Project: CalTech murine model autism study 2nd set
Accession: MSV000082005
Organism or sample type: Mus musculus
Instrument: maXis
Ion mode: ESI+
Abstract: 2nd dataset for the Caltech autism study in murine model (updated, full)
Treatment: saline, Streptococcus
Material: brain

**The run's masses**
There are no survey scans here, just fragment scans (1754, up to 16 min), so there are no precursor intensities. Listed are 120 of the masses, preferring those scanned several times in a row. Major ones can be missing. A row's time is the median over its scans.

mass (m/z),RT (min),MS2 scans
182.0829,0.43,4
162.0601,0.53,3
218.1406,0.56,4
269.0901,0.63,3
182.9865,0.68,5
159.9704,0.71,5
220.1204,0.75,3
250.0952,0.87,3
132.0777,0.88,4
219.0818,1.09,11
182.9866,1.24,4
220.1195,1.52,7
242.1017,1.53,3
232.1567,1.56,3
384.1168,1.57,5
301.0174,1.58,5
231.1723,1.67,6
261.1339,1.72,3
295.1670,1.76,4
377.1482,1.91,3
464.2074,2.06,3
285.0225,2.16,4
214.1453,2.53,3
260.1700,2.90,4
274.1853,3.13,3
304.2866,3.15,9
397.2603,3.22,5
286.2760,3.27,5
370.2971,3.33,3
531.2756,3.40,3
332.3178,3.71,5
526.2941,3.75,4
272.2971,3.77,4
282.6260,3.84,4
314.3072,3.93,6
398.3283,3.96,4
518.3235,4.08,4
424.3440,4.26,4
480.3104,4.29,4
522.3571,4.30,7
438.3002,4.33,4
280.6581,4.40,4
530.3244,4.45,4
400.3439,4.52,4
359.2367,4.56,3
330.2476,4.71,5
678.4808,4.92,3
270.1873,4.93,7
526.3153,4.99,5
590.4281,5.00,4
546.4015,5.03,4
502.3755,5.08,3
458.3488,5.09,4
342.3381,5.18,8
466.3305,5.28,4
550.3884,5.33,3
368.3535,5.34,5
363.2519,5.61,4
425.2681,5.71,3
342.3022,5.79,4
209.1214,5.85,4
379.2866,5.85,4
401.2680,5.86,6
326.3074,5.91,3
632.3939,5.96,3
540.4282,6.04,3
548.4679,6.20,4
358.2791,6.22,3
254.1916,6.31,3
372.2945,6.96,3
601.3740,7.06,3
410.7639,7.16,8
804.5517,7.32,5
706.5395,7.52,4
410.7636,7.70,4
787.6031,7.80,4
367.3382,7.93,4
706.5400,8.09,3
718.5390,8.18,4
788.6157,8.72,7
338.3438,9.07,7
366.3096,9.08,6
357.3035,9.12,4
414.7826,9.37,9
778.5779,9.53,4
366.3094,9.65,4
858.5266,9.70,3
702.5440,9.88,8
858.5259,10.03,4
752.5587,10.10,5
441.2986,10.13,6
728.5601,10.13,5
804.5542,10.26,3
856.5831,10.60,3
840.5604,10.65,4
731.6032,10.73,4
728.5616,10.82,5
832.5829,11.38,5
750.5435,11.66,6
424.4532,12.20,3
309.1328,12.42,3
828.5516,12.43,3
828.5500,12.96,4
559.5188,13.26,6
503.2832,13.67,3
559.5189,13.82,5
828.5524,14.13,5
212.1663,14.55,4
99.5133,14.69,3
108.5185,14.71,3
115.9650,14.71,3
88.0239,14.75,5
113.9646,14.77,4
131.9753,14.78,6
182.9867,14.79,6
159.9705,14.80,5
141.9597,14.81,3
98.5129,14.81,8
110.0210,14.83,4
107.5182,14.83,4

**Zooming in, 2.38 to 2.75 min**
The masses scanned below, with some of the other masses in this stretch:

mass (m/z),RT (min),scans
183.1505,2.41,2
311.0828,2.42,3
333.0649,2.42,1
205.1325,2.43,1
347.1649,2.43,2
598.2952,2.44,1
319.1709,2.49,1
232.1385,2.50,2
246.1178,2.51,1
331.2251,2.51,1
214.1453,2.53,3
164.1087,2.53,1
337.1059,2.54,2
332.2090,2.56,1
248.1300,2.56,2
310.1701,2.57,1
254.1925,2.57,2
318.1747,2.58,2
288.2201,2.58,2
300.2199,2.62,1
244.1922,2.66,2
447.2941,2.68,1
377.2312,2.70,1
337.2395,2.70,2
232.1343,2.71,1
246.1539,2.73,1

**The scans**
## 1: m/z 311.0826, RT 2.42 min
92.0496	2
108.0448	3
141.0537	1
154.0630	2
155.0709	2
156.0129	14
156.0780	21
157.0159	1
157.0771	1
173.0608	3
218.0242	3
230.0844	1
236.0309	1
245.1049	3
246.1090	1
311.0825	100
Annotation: [M+H]+, C12H14N4O4S, COc1cc(NS(=O)(=O)c2ccc(N)cc2)nc(OC)n1, Sulfadimethoxine [level 2] Alternative with the same formula: Sulfadoxine (COc1ncnc(NS(=O)(=O)c2ccc(N)cc2)c1OC). (Benzenoids / Benzene and substituted derivatives).
Peaks: 311.0825 precursor | 245.1049 C12H13N4O2+ (loss of H2O2S) | 218.0242 C6H8N3O4S+ (loss of C6H7N) | 156.0780 C6H10N3O2+ | 156.0129 C6H6NO2S+ | 155.0709 C8H11O3+ | 154.0630 C6H8N3O2+ | 108.0448 C6H6NO+ | 92.0496 C6H6N+

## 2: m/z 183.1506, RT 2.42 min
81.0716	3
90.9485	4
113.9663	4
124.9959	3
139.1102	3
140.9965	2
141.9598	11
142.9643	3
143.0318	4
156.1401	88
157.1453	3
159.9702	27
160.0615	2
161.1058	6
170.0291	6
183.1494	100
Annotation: Ion C10H19N2O+, likely [M+H]+ of C10H18N2O; structure open. This scan alone may not settle the call.
Peaks: 183.1494 precursor | 156.1401 C9H18NO+ (loss of HCN)

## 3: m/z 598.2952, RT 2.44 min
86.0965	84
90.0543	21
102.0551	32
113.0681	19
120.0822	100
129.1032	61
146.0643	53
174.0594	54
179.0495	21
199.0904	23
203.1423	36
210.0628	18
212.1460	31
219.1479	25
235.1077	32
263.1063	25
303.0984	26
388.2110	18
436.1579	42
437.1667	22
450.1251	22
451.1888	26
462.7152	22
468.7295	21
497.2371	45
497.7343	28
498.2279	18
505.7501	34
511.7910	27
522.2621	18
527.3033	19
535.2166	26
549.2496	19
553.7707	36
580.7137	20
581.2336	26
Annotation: Low-mass fragments fit 102.0551 C4H8NO2+, 90.0543 C3H8NO2+, 86.0965 C5H12N+. No formula scored well. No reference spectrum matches.

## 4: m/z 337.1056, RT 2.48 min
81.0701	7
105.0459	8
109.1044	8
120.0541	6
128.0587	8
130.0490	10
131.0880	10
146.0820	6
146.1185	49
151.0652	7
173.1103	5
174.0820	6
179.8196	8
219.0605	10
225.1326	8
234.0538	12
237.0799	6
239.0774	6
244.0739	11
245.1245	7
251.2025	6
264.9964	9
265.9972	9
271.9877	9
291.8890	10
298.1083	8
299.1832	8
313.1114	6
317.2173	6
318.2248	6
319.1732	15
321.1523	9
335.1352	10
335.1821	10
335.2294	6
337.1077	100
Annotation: Low-mass fragments fit 146.0820 C6H12NO3+. Formula candidates: C15H17N2O7+ 0.09. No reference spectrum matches.

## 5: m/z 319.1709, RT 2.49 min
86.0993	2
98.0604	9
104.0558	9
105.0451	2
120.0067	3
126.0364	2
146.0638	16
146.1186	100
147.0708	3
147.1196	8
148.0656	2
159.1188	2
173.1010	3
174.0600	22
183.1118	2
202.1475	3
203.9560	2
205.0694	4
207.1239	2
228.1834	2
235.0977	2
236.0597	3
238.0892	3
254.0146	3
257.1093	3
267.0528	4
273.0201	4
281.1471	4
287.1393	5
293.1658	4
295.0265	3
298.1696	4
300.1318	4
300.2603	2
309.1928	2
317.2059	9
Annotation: Tentative composition C14H27N2O4S+.
Peaks: 205.0694 C12H13OS+ | 174.0600 C7H12NO2S+ | 146.1186 C7H16NO2+ | 146.0638 C6H12NOS+ | 98.0604 C5H8NO+

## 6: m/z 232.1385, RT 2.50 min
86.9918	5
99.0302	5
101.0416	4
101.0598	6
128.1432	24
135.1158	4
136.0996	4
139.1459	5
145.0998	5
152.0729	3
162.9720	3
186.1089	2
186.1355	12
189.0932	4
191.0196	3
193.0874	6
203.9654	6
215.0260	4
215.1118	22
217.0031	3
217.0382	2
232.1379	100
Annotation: Precursor loses NH3 to 215.1118. Low-mass fragments fit 128.1432 C8H18N+. No formula scored well. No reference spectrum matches.

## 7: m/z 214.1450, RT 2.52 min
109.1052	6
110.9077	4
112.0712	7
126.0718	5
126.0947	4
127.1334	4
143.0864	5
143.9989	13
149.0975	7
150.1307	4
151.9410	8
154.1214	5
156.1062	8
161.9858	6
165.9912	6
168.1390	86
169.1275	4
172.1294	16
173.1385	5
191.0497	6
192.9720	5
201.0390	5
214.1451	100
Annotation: Tentative composition C11H20NO3+.
Peaks: 214.1451 precursor | 168.1390 C10H18NO+ (loss of CH2O2) | 149.0975 C10H13O+ | 143.0864 C11H11+

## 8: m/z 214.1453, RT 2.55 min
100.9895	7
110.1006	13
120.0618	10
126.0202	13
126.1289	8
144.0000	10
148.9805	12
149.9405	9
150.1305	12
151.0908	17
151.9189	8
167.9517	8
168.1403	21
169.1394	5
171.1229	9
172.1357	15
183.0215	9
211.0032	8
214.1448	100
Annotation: Tentative composition C11H20NO3+.

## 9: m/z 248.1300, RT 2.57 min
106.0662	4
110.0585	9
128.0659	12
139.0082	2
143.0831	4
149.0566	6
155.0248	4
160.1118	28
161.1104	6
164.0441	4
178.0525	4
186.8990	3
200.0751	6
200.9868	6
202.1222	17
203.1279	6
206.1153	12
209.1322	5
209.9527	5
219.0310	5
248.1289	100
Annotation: Tentative composition C14H18NO3+.

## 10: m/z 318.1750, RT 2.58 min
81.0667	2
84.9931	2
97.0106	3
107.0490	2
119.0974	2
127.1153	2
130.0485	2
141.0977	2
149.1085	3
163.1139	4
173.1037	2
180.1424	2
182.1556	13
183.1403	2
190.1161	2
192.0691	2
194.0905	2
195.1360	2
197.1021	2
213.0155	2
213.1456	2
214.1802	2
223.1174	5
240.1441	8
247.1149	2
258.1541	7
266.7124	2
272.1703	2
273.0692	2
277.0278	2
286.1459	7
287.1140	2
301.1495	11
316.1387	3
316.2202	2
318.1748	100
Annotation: Precursor loses NH3 to 301.1495, CH2O2 to 272.1703, C2H4O2 to 258.1541. Formula candidates: C15H28NO4S+ 0.77. If right, neutral C15H27NO4S, [M+H]+. Assuming C15H28NO4S+: fragment formulas: 301.1495 C15H25O4S+, 286.1459 C14H24NO3S+, 272.1703 C14H26NO2S+, 258.1541 C13H24NO2S+, 247.1149 C15H19OS+, 240.1441 C13H22NOS+, 223.1174 C13H19OS+, 214.1802 C12H24NO2+, 197.1021 C11H17OS+, 192.0691 C7H14NO3S+, 183.1403 C11H19O2+, 182.1556 C11H20NO+, 163.1139 C11H15O+, 107.0490 C7H7O+, 97.0106 C5H5S+, 84.9931 C3HO3+. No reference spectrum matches.

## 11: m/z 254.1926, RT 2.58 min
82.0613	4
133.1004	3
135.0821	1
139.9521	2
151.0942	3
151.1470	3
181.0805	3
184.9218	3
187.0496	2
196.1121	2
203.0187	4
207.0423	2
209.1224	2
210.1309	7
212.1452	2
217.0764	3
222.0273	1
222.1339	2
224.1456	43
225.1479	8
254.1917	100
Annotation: Tentative composition C18H24N+. This scan alone may not settle the call.
Peaks: 254.1917 precursor | 224.1456 C16H18N+ (loss of C2H6) | 212.1452 C15H18N+ (loss of C3H6) | 210.1309 C15H16N+ (loss of C3H8) | 196.1121 C14H14N+ (loss of C4H10) | 133.1004 C10H13+

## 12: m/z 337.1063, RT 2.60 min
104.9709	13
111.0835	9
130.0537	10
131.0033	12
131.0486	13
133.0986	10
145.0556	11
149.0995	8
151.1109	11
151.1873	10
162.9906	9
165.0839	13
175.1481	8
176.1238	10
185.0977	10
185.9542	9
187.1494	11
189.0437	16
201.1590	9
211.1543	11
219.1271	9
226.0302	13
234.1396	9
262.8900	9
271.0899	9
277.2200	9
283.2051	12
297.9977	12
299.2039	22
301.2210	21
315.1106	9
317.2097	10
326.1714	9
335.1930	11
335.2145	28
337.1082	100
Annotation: Composition C18H18NaO5+; not identified further. Another ion of the same compound would help confirm this. Some main peaks are unassigned, so the spectrum may be mixed.

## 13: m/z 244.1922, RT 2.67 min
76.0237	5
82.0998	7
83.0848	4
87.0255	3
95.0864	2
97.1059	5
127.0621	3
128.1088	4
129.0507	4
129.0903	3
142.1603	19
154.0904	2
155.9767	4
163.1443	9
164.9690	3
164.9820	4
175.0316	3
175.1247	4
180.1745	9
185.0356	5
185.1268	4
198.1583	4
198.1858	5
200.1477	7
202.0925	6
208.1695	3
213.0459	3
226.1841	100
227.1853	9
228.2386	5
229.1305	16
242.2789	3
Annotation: Ion C13H26NO3+, likely [M+H]+ of C13H25NO3; structure open.
Candidates for C13H25NO3 [M+H]+, with the chance of each: N-Undecanoylglycine, CCCCCCCCCCC(=O)NCC(=O)O, p=15% | other, p=85%
Peaks: 226.1841 C13H24NO2+ (loss of H2O) | 198.1858 C12H24NO+ (loss of CH2O2) | 180.1745 C12H22N+ (loss of CH2O2 + H2O) | 142.1603 C9H20N+ | 83.0848 C6H11+

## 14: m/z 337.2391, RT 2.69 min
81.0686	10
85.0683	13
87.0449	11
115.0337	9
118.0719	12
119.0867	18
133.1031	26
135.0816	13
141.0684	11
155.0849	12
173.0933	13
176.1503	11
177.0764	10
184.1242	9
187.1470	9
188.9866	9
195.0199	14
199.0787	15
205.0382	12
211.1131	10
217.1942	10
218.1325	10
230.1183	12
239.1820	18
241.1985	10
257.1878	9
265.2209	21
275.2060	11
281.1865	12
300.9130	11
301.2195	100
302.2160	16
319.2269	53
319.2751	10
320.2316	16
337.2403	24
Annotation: Composition C20H33O4+; not identified further.
Peaks: 337.2403 precursor | 319.2269 C20H31O3+ (loss of H2O) | 301.2195 C20H29O2+ (loss of 2 H2O) | 265.2209 C17H29O2+ (loss of C3H4O2) | 241.1985 C18H25+ | 239.1820 C18H23+ | 217.1942 C16H25+ | 155.0849 C12H11+ | 135.0816 C9H11O+ | 133.1031 C10H13+ | 119.0867 C9H11+ | 87.0449 C4H7O2+

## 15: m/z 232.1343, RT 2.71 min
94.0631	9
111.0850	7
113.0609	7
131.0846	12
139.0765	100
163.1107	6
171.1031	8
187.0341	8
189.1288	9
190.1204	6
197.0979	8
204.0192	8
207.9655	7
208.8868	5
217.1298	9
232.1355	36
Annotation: Composition C14H18NO2+; not identified further.
Peaks: 232.1355 precursor | 197.0979 C14H13O+ (loss of H2O + NH3) | 189.1288 C13H17O+ (loss of HNCO) | 139.0765 C8H11O2+ (loss of C6H7N) | 131.0846 C10H11+ | 113.0609 C6H9O2+

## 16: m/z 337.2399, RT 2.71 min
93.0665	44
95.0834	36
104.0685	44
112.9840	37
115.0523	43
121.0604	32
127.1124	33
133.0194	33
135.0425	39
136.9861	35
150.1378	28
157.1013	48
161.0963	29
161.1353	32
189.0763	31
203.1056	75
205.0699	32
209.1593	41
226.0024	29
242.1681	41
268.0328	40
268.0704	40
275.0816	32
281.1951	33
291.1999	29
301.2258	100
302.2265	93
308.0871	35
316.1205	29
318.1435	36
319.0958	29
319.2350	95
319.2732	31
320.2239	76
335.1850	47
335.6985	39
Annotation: Composition C20H33O4+; not identified further. This scan alone may not settle the call. Some main peaks are unassigned, so the spectrum may be mixed.

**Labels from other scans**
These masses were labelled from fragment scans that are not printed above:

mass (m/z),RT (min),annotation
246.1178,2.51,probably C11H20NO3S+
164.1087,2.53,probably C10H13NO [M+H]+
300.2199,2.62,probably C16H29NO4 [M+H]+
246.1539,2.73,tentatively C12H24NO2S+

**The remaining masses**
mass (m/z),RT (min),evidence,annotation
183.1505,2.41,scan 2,probably C10H18N2O [M+H]+
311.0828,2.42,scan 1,"putatively Sulfadimethoxine or an isomer, C12H14N4O4S [M+H]+, often an added standard"
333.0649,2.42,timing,"probably [M+Na]+ of the molecule that gives 311.0828 (putatively Sulfadimethoxine or an isomer), often an added standard"
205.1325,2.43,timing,probably [M+Na]+ of the molecule that gives 183.1505 (C10H18N2O)
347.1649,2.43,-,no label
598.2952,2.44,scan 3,no label
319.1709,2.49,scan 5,tentatively C14H27N2O4S+
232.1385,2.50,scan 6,no label
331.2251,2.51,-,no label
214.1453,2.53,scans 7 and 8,tentatively C11H20NO3+
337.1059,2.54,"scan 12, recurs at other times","probably C18H18NaO5+ (the spectrum may be mixed) (perhaps background, or a peak's tail)"
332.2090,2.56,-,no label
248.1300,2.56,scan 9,tentatively C14H18NO3+
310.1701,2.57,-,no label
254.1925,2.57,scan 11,tentatively C18H24N+
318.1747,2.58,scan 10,no label
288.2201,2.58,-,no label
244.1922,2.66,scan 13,probably C13H25NO3 [M+H]+
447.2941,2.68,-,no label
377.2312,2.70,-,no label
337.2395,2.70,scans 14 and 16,C20H33O4+
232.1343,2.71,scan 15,C14H18NO2+

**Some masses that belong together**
- At 2.41 min, 2 masses probably come from one molecule, C10H18N2O: 183.1505 [M+H]+ and 205.1325 [M+Na]+.
- At 2.42 min, 2 masses probably come from one molecule, putatively Sulfadimethoxine or an isomer (C12H14N4O4S), often an added standard: 311.0828 [M+H]+ and 333.0649 [M+Na]+.